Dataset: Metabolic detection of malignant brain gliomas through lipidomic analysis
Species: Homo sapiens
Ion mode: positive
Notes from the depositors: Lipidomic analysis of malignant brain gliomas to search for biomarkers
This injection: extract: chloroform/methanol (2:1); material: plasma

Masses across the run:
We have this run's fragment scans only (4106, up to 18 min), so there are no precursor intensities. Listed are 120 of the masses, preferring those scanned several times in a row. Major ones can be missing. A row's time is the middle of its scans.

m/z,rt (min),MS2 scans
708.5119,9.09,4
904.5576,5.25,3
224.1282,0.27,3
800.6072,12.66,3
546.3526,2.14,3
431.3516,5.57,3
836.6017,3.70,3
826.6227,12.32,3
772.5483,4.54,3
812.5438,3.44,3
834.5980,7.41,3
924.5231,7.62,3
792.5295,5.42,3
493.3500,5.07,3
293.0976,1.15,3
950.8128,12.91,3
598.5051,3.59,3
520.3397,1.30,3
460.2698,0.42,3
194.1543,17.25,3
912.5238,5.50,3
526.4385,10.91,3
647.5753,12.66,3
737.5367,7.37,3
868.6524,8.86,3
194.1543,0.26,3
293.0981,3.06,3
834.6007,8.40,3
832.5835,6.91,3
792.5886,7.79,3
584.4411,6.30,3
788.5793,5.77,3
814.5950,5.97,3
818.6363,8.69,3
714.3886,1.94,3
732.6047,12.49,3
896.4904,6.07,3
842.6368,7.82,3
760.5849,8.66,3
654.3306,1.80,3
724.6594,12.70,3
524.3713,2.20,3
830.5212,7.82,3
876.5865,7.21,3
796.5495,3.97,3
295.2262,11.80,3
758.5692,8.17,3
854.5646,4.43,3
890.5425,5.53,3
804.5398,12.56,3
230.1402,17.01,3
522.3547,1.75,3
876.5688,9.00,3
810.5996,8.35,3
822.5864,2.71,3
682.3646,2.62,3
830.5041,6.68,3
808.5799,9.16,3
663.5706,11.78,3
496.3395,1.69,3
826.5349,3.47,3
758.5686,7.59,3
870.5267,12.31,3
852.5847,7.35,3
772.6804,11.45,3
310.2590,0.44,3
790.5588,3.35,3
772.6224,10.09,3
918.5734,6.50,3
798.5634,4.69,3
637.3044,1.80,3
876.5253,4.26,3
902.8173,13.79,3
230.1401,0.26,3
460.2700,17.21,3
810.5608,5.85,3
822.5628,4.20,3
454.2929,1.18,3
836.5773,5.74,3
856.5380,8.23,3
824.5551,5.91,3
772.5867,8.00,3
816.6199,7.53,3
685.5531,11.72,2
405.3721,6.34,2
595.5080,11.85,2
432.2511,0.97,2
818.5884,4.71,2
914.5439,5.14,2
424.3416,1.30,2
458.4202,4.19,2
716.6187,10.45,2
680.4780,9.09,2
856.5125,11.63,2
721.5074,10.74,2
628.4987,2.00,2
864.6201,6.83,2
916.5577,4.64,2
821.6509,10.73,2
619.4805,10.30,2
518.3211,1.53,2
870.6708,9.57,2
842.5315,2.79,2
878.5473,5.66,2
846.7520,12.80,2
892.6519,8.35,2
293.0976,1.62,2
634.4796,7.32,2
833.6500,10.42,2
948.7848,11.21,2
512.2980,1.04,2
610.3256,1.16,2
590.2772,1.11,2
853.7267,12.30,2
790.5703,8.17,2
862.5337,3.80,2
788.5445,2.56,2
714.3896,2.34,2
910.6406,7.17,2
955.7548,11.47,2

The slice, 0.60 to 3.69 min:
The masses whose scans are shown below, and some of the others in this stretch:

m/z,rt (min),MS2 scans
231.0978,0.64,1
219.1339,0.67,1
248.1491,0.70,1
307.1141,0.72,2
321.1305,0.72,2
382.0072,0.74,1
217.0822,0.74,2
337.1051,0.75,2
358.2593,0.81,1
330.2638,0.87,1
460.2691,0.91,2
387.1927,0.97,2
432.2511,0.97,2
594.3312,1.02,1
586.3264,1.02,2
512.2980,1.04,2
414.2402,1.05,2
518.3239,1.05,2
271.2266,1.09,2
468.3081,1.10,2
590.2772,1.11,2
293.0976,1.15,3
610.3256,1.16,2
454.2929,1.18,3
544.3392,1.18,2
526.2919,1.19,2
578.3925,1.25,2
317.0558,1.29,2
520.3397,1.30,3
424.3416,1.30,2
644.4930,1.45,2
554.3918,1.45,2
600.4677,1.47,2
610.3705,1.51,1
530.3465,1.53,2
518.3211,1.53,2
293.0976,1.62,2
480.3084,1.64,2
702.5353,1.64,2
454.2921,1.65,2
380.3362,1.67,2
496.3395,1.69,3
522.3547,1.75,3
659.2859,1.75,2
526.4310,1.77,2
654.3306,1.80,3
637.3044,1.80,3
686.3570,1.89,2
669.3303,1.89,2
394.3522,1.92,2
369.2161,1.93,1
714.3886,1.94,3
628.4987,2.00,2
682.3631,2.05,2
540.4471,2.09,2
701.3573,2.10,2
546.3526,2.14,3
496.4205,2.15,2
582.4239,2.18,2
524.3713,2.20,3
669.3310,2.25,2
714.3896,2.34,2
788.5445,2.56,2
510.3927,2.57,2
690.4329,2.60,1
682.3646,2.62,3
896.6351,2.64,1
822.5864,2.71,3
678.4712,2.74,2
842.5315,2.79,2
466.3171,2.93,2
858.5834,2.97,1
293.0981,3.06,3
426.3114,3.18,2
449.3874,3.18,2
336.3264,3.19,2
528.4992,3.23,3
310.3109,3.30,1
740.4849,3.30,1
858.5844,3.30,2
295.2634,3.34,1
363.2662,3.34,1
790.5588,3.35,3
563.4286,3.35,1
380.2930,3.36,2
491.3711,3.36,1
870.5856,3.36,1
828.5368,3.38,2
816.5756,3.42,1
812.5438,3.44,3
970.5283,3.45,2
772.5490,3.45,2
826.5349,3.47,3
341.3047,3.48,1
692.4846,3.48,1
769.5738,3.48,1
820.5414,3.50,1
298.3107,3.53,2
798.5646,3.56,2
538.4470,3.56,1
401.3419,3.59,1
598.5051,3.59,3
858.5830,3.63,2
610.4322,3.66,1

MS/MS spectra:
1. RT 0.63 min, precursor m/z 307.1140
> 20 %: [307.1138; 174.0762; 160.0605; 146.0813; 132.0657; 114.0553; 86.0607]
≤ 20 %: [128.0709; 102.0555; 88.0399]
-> Ion C11H19N2O8+, likely [M+H]+ of C11H18N2O8; structure open. (p = 0.99). Likely class: Carboxylic acids and derivatives.
Peak formulas, by exact mass: m/z 307.1138 C11H19N2O8+ (precursor); m/z 174.0762 C7H12NO4+ (C4H7NO4 lost); m/z 160.0605 C6H10NO4+ (C5H9NO4 lost); m/z 146.0813 C6H12NO3+ (C5H7NO5 lost); m/z 132.0657 C5H10NO3+ (C6H9NO5 lost); m/z 128.0709 C6H10NO2+ (C5H9NO6 lost); m/z 114.0553 C5H8NO2+ (C6H11NO6 lost); m/z 102.0555 C4H8NO2+; m/z 88.0399 C3H6NO2+; m/z 86.0607 C4H8NO+
Candidates for C11H18N2O8 [M+H]+, with the chance of each: CC(C(=O)O)N(CCN(CC(=O)O)CC(=O)O)CC(=O)O: 0.14; COC(=O)CN(CCN(CC(=O)O)CC(=O)O)CC(=O)O (in silico): 0.04; CC(CN(CC(=O)O)CC(=O)O)N(CC(=O)O)CC(=O)O: 0.03; other: 0.79

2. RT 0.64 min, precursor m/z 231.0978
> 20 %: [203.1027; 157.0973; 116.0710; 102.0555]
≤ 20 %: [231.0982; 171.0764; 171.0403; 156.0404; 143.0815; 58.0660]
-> Ion C9H15N2O5+, likely [M+H]+ of C9H14N2O5; structure open. (p = 0.93).
Peak formulas, by exact mass: m/z 231.0982 C9H15N2O5+ (precursor); m/z 203.1027 C8H15N2O4+ (CO lost); m/z 171.0764 C7H11N2O3+ (C2H4O2 lost); m/z 171.0403 C6H7N2O4+ (C3H8O lost); m/z 157.0973 C7H13N2O2+ (C2H2O3 lost); m/z 143.0815 C6H11N2O2+ (C3H4O3 lost); m/z 116.0710 C5H10NO2+ (C4H5NO3 lost); m/z 102.0555 C4H8NO2+ (C5H7NO3 lost); m/z 58.0660 C3H8N+ (C6H7NO5 lost)

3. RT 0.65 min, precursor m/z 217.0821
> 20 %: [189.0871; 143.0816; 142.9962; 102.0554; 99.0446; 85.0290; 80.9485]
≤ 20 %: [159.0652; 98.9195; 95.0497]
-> Composition C8H13N2O5+; not identified further. (p = 0.99).
Peak formulas, by exact mass: m/z 189.0871 C7H13N2O4+ (CO lost); m/z 159.0652 C7H11O4+ (CH2N2O lost); m/z 143.0816 C6H11N2O2+ (C2H2O3 lost); m/z 102.0554 C4H8NO2+ (C4H5NO3 lost); m/z 99.0446 C5H7O2+ (C3H6N2O3 lost); m/z 95.0497 C6H7O+ (C2H6N2O4 lost); m/z 85.0290 C4H5O2+ (C4H8N2O3 lost)
Candidates, with the chance of each: 2-[4-(carboxymethyl)-3-oxopiperazin-1-yl]acetic acid, O=C(O)CN1CCN(CC(=O)O)C(=O)C1 as [M+H]+: 0.22; Ethylenediaminetriacetic acid, O=C(O)CNCCN(CC(=O)O)CC(=O)O as [M+H-H2O]+: 0.13; other: 0.65

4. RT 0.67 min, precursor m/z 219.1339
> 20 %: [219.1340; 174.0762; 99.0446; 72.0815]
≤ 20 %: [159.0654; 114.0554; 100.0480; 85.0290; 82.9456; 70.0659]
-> Ion C9H19N2O4+, likely [M+H]+ of C9H18N2O4; structure open. (p = 0.98).
Peak formulas, by exact mass: m/z 219.1340 C9H19N2O4+ (precursor); m/z 174.0762 C7H12NO4+ (C2H7N lost); m/z 114.0554 C5H8NO2+ (C4H11NO2 lost); m/z 99.0446 C5H7O2+ (C4H12N2O2 lost); m/z 85.0290 C4H5O2+ (C5H14N2O2 lost); m/z 72.0815 C4H10N+ (C5H9NO4 lost)

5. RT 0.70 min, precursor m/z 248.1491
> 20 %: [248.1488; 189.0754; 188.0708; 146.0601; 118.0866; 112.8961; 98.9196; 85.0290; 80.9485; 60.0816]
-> Fragments are those of a acylcarnitine. Mass fits CAR 4:0;O, C11H21NO5, as [M+H]+.
Peak formulas, by exact mass: m/z 248.1488 C11H22NO5+ (precursor); m/z 189.0754 C8H13O5+ (C3H9N lost); m/z 146.0601 C9H8NO+; m/z 118.0866 C5H12NO2+ (C6H10O3 lost); m/z 85.0290 C4H5O2+ (C7H17NO3 lost); m/z 60.0816 C3H10N+ (C8H12O5 lost)

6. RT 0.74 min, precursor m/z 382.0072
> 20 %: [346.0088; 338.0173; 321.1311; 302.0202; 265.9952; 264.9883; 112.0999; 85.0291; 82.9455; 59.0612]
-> Small ions: 85.0291 C4H5O2+, 59.0612 C2H7N2+. No confident formula. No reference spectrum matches.

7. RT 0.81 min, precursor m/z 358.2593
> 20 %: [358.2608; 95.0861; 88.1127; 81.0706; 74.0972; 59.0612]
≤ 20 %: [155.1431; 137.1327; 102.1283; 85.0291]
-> Best ion formula, uncertain: C19H36NO5+. Another ion of the same compound would help confirm this. (p = 0.79).
Peak formulas, by exact mass: m/z 358.2608 C19H36NO5+ (precursor); m/z 155.1431 C10H19O+; m/z 137.1327 C10H17+; m/z 102.1283 C6H16N+; m/z 95.0861 C7H11+; m/z 88.1127 C5H14N+; m/z 85.0291 C4H5O2+; m/z 81.0706 C6H9+; m/z 74.0972 C4H12N+

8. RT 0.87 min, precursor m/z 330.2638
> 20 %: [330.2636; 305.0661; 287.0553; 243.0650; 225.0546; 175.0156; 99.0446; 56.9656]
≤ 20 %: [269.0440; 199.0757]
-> Best ion formula, uncertain: C18H36NO4+. Much of the strong signal is not assigned to this ion.

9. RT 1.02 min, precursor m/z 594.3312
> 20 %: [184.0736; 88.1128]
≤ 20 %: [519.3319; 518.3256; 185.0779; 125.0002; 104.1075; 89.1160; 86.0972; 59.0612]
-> Small ions: 104.1075 C5H14NO+, 88.1128 C5H14N+, 86.0972 C5H12N+, 59.0612 C2H7N2+. Commonly read as 104.1075 (choline), though other structures fit. No confident formula. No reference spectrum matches.

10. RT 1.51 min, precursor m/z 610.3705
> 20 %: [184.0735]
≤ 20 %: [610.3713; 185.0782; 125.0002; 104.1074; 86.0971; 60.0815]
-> A weak lead: PC 21:1;O2, C29H56NO10P, [M+H]+. (p = 0.97).
Peak formulas, by exact mass: m/z 610.3713 C29H57NO10P+ (precursor); m/z 125.0002 C2H6O4P+; m/z 104.1074 C5H14NO+; m/z 86.0971 C5H12N+; m/z 60.0815 C3H10N+

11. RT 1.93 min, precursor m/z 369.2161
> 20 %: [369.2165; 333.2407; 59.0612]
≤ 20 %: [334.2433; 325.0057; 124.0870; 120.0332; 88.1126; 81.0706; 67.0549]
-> Ion C19H35ClNaO3+, likely [M+Na]+ of C19H35ClO3; structure open. A better scan would help confirm this. (p = 0.86).
Peak formulas, by exact mass: m/z 369.2165 C19H35ClNaO3+ (precursor); m/z 333.2407 C19H34NaO3+ (HCl lost); m/z 81.0706 C6H9+; m/z 67.0549 C5H7+

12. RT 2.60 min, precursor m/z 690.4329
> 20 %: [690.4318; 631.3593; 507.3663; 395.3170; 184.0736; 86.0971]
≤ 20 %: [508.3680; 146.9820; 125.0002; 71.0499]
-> Best ion formula, uncertain: C33H66NNaO10P+. (p = 0.54).
Peak formulas, by exact mass: m/z 690.4318 C33H66NNaO10P+ (precursor); m/z 631.3593 C30H57NaO10P+ (C3H9N lost); m/z 507.3663 C28H52NaO6+ (C5H14NO4P lost); m/z 146.9820 C2H5NaO4P+; m/z 86.0971 C5H12N+; m/z 71.0499 C4H7O+

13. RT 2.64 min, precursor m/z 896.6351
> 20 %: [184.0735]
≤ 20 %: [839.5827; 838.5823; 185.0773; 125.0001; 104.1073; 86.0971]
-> Tentatively CCCCCc1oc(CCCCCCCCCCCCC(=O)OC(COC(=O)CCCCCCCC=CCC2OC2CCCCC)COP(=O)([O-])OCC[N+](C)(C)C)c(C)c1C or a related isomer (C50H90NO10P, [M+H]+). (p = 0.51).
Peak formulas, by exact mass: m/z 125.0001 C2H6O4P+; m/z 86.0971 C5H12N+

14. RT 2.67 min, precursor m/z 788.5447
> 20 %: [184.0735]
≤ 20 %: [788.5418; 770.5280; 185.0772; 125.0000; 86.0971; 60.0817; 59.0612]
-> Probably PS 36:2, C42H78NO10P, as [M+H]+. (p = 0.85).
Peak formulas, by exact mass: m/z 788.5418 C42H79NO10P+ (precursor); m/z 125.0000 C2H6O4P+; m/z 86.0971 C5H12N+

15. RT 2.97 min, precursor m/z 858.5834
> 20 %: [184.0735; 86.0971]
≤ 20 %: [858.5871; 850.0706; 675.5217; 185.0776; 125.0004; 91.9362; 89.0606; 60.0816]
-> Ion C46H85NO11P+, likely [M+H]+ of C46H84NO11P; structure open. (p = 0.78). Likely class: Glycerophospholipids.
Peak formulas, by exact mass: m/z 858.5871 C46H85NO11P+ (precursor); m/z 675.5217 C41H71O7+ (C5H14NO4P lost); m/z 125.0004 C2H6O4P+; m/z 86.0971 C5H12N+
Candidates for C46H84NO11P [M+H]+, with the chance of each: CCC=CCC(C=CC1C2CC(OO2)C1CC=CCCCC(=O)OC(COCCCCCCCCCCCCCCCCCC)COP(=O)([O-])OCC[N+](C)(C)C)OO: 0.05; CCCCCCCCCCCCCCCCCC(=O)OCC(COP(=O)([O-])OCC[N+](C)(C)C)OC(=O)CCCC=CCC1C(O)CC(=O)C1C=CC(O)CCCCC: 0.04; other: 0.91

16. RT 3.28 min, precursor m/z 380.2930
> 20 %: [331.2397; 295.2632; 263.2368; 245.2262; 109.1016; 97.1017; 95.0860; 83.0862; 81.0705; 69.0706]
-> Tentative formulas, best first: C19H43NO4P+ 0.55. Top candidate: [M+H]+ of C19H42NO4P. Assuming C19H43NO4P+: assigned ions: 331.2397 C18H36O3P+, 263.2368 C18H31O+, 245.2262 C18H29+, 109.1016 C8H13+, 97.1017 C7H13+, 95.0860 C7H11+, 83.0862 C6H11+, 81.0705 C6H9+, 69.0706 C5H9+. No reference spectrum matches.

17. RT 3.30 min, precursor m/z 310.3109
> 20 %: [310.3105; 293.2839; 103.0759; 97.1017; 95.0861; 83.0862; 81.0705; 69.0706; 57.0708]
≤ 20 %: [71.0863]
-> Composition C20H40NO+; not identified further. (p = 0.96). Likely class: Fatty Acyls.
Peak formulas, by exact mass: m/z 310.3105 C20H40NO+ (precursor); m/z 293.2839 C20H37O+ (NH3 lost); m/z 97.1017 C7H13+; m/z 95.0861 C7H11+; m/z 83.0862 C6H11+; m/z 81.0705 C6H9+; m/z 71.0863 C5H11+; m/z 69.0706 C5H9+; m/z 57.0708 C4H9+

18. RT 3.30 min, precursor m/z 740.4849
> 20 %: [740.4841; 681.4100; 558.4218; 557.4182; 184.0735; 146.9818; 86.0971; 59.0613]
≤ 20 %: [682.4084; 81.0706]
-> Small ions: 86.0971 C5H12N+, 81.0706 C6H9+, 59.0613 C2H7N2+. No confident formula. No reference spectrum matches. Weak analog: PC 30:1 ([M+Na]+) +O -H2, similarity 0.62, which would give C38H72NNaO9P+.

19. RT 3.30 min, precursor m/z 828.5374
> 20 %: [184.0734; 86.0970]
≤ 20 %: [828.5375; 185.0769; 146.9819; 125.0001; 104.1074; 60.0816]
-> Best ion formula, uncertain: C44H79NO11P+. (p = 0.87).
Peak formulas, by exact mass: m/z 828.5375 C44H79NO11P+ (precursor); m/z 125.0001 C2H6O4P+; m/z 86.0970 C5H12N+

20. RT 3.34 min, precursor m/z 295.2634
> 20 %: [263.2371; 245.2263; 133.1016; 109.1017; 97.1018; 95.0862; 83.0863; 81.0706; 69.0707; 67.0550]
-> Composition C19H35O2+; not identified further. (p = 1.00).
Peak formulas, by exact mass: m/z 263.2371 C18H31O+ (CH4O lost); m/z 245.2263 C18H29+; m/z 133.1016 C10H13+; m/z 109.1017 C8H13+ (C11H22O2 lost); m/z 97.1018 C7H13+ (C12H22O2 lost); m/z 95.0862 C7H11+; m/z 83.0863 C6H11+; m/z 81.0706 C6H9+; m/z 69.0707 C5H9+; m/z 67.0550 C5H7+

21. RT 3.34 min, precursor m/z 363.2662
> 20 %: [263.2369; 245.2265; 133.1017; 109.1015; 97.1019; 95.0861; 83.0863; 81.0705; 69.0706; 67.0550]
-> Small ions: 133.1017 C10H13+, 109.1015 C8H13+, 97.1019 C7H13+, 95.0861 C7H11+, 83.0863 C6H11+, 81.0705 C6H9+, 69.0706 C5H9+, 67.0550 C5H7+. Tentative formulas, best first: C26H35O+ 0.50; C19H40O4P+ 0.27. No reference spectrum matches.

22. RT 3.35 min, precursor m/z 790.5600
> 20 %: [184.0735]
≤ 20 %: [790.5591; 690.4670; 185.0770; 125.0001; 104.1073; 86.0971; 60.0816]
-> A weak lead: PC 34:2;O2, C42H80NO10P, [M+H]+. (p = 0.64).
Peak formulas, by exact mass: m/z 790.5591 C42H81NO10P+ (precursor); m/z 125.0001 C2H6O4P+; m/z 86.0971 C5H12N+

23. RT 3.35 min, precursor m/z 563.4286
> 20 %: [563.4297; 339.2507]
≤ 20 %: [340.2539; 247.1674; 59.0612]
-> Best ion formula, uncertain: C32H60NaO6+. (p = 0.59).
Peak formulas, by exact mass: m/z 563.4297 C32H60NaO6+ (precursor); m/z 339.2507 C18H36NaO4+; m/z 247.1674 C14H24NaO2+

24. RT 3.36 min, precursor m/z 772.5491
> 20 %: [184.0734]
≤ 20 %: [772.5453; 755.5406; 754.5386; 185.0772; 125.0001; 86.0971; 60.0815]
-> Probably PC 34:3;O, C42H78NO9P, as [M+H]+. (p = 0.87).
Peak formulas, by exact mass: m/z 772.5453 C42H79NO9P+ (precursor); m/z 754.5386 C42H77NO8P+ (H2O lost); m/z 125.0001 C2H6O4P+; m/z 86.0971 C5H12N+

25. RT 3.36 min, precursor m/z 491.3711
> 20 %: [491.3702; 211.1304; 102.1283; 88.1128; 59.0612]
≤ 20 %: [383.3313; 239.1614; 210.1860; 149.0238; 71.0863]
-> Small ions: 102.1283 C6H16N+, 88.1128 C5H14N+, 71.0863 C5H11+, 59.0612 C2H7N2+. No confident formula. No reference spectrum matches.

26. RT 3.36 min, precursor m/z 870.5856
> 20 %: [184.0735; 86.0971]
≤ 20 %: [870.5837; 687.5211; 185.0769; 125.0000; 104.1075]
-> Best ion formula, uncertain: C47H85NO11P+. Another ion of the same compound would help confirm this. (p = 0.53).
Peak formulas, by exact mass: m/z 870.5837 C47H85NO11P+ (precursor); m/z 125.0000 C2H6O4P+; m/z 86.0971 C5H12N+

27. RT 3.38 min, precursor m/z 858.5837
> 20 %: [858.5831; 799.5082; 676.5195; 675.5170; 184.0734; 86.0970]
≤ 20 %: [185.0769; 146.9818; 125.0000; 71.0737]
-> Ion C46H85NO11P+, likely [M+H]+ of C46H84NO11P; structure open. A better scan would help confirm this. (p = 0.74).
Peak formulas, by exact mass: m/z 858.5831 C46H85NO11P+ (precursor); m/z 125.0000 C2H6O4P+; m/z 86.0970 C5H12N+

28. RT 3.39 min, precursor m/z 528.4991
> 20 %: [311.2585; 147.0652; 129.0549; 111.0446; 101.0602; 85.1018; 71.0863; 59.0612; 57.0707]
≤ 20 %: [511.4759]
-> Ion C32H66NO4+, likely [M+NH4]+ of C32H62O4; structure open. (p = 0.90).
Peak formulas, by exact mass: m/z 511.4759 C32H63O4+ (NH3 lost); m/z 147.0652 C6H11O4+; m/z 129.0549 C6H9O3+; m/z 111.0446 C6H7O2+; m/z 101.0602 C5H9O2+; m/z 85.1018 C6H13+; m/z 71.0863 C5H11+; m/z 57.0707 C4H9+
Candidates for C32H62O4 [M+NH4]+, with the chance of each: bis(11-methyldodecyl) hexanedioate, CC(C)CCCCCCCCCCOC(=O)CCCCC(=O)OCCCCCCCCCCC(C)C: 0.16; ditridecyl hexanedioate, CCCCCCCCCCCCCOC(=O)CCCCC(=O)OCCCCCCCCCCCCC: 0.12; other: 0.72

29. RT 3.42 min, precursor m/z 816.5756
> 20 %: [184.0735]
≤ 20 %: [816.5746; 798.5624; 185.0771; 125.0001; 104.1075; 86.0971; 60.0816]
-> Best ion formula, uncertain: C44H83NO10P+. (p = 0.81).
Peak formulas, by exact mass: m/z 816.5746 C44H83NO10P+ (precursor); m/z 125.0001 C2H6O4P+; m/z 86.0971 C5H12N+; m/z 60.0816 C3H10N+

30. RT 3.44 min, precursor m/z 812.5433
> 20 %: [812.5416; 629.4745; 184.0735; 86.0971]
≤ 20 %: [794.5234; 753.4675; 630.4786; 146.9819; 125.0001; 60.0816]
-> Ion C44H79NO10P+, likely [M+H]+ of C44H78NO10P; structure open. (p = 0.71).
Peak formulas, by exact mass: m/z 812.5416 C44H79NO10P+ (precursor); m/z 125.0001 C2H6O4P+; m/z 86.0971 C5H12N+; m/z 60.0816 C3H10N+

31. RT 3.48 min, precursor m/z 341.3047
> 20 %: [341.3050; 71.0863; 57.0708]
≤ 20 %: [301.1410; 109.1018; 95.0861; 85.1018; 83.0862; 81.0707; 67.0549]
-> Probably MG 18:0, C21H42O4, as [M+H-H2O]+. (p = 0.80).
Peak formulas, by exact mass: m/z 341.3050 C21H41O3+ (precursor); m/z 109.1018 C8H13+; m/z 95.0861 C7H11+; m/z 85.1018 C6H13+; m/z 83.0862 C6H11+; m/z 81.0707 C6H9+; m/z 71.0863 C5H11+; m/z 67.0549 C5H7+; m/z 57.0708 C4H9+

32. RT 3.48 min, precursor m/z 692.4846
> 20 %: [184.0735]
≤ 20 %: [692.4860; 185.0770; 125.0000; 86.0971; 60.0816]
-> Composition C36H71NO9P+; not identified further. (p = 0.97).
Peak formulas, by exact mass: m/z 692.4860 C36H71NO9P+ (precursor); m/z 125.0000 C2H6O4P+; m/z 86.0971 C5H12N+

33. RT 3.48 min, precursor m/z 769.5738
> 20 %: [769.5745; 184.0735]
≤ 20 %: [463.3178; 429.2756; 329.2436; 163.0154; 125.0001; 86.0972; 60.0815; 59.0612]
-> Small ions: 86.0972 C5H12N+, 59.0612 C2H7N2+. No confident formula. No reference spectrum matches.

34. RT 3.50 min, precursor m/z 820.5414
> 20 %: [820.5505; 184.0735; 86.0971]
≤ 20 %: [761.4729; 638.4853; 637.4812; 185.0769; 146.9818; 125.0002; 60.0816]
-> Best ion formula, uncertain: C44H80NNaO9P+. Another ion of the same compound would help confirm this. (p = 0.73).
Peak formulas, by exact mass: m/z 820.5505 C44H80NNaO9P+ (precursor); m/z 761.4729 C41H71NaO9P+ (C3H9N lost); m/z 146.9818 C2H5NaO4P+; m/z 86.0971 C5H12N+

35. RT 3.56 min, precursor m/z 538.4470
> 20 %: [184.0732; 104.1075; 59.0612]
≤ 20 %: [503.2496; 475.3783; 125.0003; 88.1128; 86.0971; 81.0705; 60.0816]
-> Small ions: 104.1075 C5H14NO+, 88.1128 C5H14N+, 86.0971 C5H12N+, 81.0705 C6H9+, 60.0816 C3H10N+, 59.0612 C2H7N2+. Commonly read as 104.1075 (choline), though other structures fit. No confident formula. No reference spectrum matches.

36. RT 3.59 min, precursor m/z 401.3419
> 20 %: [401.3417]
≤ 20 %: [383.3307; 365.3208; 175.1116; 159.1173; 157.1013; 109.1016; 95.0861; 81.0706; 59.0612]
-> Composition C27H45O2+; not identified further. (p = 1.00). Likely class: Steroids and steroid derivatives.
Peak formulas, by exact mass: m/z 401.3417 C27H45O2+ (precursor); m/z 383.3307 C27H43O+ (H2O lost); m/z 365.3208 C27H41+ (2 H2O lost); m/z 175.1116 C12H15O+; m/z 159.1173 C12H15+; m/z 157.1013 C12H13+; m/z 109.1016 C8H13+; m/z 95.0861 C7H11+; m/z 81.0706 C6H9+

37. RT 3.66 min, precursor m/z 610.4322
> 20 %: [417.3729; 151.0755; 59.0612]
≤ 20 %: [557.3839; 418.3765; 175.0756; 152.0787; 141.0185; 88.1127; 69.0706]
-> Ion C34H60NO8+, likely [M+NH4]+ of C34H56O8; structure open. (p = 0.98).
Peak formulas, by exact mass: m/z 557.3839 C34H53O6+ (2 H2O + NH3 lost); m/z 417.3729 C28H49O2+ (C6H11NO6 lost); m/z 175.0756 C11H11O2+; m/z 151.0755 C9H11O2+; m/z 141.0185 C6H5O4+; m/z 69.0706 C5H9+
Candidates for C34H56O8 [M+NH4]+, with the chance of each: Cc1c(OC2OC(C(=O)O)C(O)C(O)C2O)cc2c(c1C)OC(C)(CCCC(C)CCCC(C)CCCC(C)C)CC2 (in silico): 0.11; other: 0.89

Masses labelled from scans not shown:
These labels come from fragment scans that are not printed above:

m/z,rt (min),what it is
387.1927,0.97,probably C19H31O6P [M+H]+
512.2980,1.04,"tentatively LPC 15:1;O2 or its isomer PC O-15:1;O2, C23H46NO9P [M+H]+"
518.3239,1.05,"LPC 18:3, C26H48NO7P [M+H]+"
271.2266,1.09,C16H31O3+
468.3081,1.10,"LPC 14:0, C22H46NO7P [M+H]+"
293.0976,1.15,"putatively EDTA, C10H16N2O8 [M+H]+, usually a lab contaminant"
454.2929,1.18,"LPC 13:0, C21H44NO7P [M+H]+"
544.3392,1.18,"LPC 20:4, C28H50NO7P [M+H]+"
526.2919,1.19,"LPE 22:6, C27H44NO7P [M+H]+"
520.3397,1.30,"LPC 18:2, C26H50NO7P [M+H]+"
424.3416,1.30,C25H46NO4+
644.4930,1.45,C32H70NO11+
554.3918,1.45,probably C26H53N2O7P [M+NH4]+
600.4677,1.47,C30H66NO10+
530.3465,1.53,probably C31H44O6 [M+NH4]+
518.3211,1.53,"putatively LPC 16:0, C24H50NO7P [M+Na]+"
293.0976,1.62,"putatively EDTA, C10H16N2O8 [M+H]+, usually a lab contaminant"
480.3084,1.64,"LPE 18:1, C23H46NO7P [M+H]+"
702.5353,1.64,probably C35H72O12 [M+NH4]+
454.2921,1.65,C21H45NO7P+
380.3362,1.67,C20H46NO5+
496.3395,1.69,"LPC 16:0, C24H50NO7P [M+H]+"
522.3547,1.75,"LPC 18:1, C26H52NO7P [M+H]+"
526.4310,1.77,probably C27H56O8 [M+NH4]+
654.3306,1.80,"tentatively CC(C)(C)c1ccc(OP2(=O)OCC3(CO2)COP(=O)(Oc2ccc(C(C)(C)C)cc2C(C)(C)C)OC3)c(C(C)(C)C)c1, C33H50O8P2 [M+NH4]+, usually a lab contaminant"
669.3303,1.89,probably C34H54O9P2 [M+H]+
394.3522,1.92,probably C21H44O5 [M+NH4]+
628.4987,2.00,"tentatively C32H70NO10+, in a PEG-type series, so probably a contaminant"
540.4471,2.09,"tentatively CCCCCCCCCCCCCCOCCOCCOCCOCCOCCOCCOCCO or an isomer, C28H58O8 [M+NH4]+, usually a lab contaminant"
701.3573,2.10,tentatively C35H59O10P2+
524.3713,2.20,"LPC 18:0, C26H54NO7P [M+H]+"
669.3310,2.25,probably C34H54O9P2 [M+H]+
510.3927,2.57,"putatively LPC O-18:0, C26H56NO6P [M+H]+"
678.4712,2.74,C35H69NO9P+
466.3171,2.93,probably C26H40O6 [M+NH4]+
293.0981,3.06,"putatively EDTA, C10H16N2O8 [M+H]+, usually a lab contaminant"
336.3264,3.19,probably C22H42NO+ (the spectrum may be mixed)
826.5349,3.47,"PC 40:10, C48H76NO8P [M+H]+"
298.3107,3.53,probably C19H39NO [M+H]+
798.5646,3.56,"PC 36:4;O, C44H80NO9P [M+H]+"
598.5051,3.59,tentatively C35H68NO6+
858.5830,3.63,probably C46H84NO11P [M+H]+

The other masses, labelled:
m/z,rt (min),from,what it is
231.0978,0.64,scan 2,probably C9H14N2O5 [M+H]+
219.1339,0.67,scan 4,probably C9H18N2O4 [M+H]+
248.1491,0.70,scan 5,"CAR 4:0;O, C11H21NO5 [M+H]+"
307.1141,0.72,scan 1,probably C11H18N2O8 [M+H]+
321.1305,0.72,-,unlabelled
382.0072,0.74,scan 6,unlabelled
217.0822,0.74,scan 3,C8H13N2O5+
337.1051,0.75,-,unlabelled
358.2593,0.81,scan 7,tentatively C19H36NO5+
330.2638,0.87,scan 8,tentatively C18H36NO4+ (the spectrum may be mixed)
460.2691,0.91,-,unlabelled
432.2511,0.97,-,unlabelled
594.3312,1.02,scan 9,unlabelled
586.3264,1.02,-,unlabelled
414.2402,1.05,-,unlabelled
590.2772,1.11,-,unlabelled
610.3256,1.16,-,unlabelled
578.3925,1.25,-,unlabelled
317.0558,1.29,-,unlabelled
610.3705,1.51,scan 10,"tentatively PC 21:1;O2, C29H56NO10P [M+H]+"
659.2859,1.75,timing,"probably [M+Na]+ of the molecule that gives 654.3306 (C33H50O8P2), usually a lab contaminant"
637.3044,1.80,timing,"probably [M+H]+ of the molecule that gives 654.3306 (C33H50O8P2), usually a lab contaminant"
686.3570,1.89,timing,probably [M+NH4]+ of the molecule that gives 669.3303 (C34H54O9P2)
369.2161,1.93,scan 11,probably C19H35ClO3 [M+Na]+
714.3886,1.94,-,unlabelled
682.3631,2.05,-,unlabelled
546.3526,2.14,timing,probably [M+Na]+ of the molecule that gives 524.3713 (LPC 18:0)
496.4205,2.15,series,"likely an ethoxylated polymer, one of a series with steps of C2H4O"
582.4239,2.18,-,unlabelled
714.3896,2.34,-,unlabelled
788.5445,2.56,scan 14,"likely PS 36:2, C42H78NO10P [M+H]+"
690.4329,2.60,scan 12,tentatively C33H66NNaO10P+
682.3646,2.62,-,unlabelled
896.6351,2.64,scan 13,"tentatively CCCCCc1oc(CCCCCCCCCCCCC(=O)OC(COC(=O)CCCCCCCC=CCC2OC2CCCCC)COP(=O)([O-])OCC[N+](C)(C)C)c(C)c1C or an isomer, C50H90NO10P [M+H]+"
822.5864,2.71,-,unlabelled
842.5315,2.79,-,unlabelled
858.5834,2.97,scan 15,probably C46H84NO11P [M+H]+
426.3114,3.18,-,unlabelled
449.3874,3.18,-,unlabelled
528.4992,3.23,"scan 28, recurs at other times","probably C32H62O4 [M+NH4]+ (perhaps background, or a peak's tail)"
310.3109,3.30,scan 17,C20H40NO+
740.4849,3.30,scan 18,unlabelled
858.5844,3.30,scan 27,probably C46H84NO11P [M+H]+
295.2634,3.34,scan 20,C19H35O2+
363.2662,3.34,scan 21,unlabelled
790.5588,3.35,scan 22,"tentatively PC 34:2;O2, C42H80NO10P [M+H]+"
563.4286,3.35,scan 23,tentatively C32H60NaO6+
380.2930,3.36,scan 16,unlabelled
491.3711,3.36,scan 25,unlabelled
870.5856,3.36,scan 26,tentatively C47H85NO11P+
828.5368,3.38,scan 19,tentatively C44H79NO11P+
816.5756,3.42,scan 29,tentatively C44H83NO10P+
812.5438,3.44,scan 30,probably C44H78NO10P [M+H]+
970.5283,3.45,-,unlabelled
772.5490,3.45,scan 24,"likely PC 34:3;O, C42H78NO9P [M+H]+"
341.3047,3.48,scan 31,"likely MG 18:0, C21H42O4 [M+H-H2O]+"
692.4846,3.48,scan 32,C36H71NO9P+
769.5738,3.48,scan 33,unlabelled
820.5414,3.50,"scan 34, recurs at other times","tentatively C44H80NNaO9P+ (perhaps background, or a peak's tail)"
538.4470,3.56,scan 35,unlabelled
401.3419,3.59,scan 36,C27H45O2+
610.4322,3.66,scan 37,probably C34H56O8 [M+NH4]+

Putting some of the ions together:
- At 1.80 min, 3 masses probably come from one molecule, tentatively CC(C)(C)c1ccc(OP2(=O)OCC3(CO2)COP(=O)(Oc2ccc(C(C)(C)C)cc2C(C)(C)C)OC3)c(C(C)(C)C)c1 (C33H50O8P2), usually a lab contaminant: 654.3306 [M+NH4]+, 637.3044 [M+H]+ and 659.2859 [M+Na]+.
- At 1.89 min, 2 masses probably come from one molecule, C34H54O9P2: 669.3303 [M+H]+ and 686.3570 [M+NH4]+.
- At 2.20 min, 2 masses probably come from one molecule, LPC 18:0 (C26H54NO7P): 524.3713 [M+H]+ and 546.3526 [M+Na]+.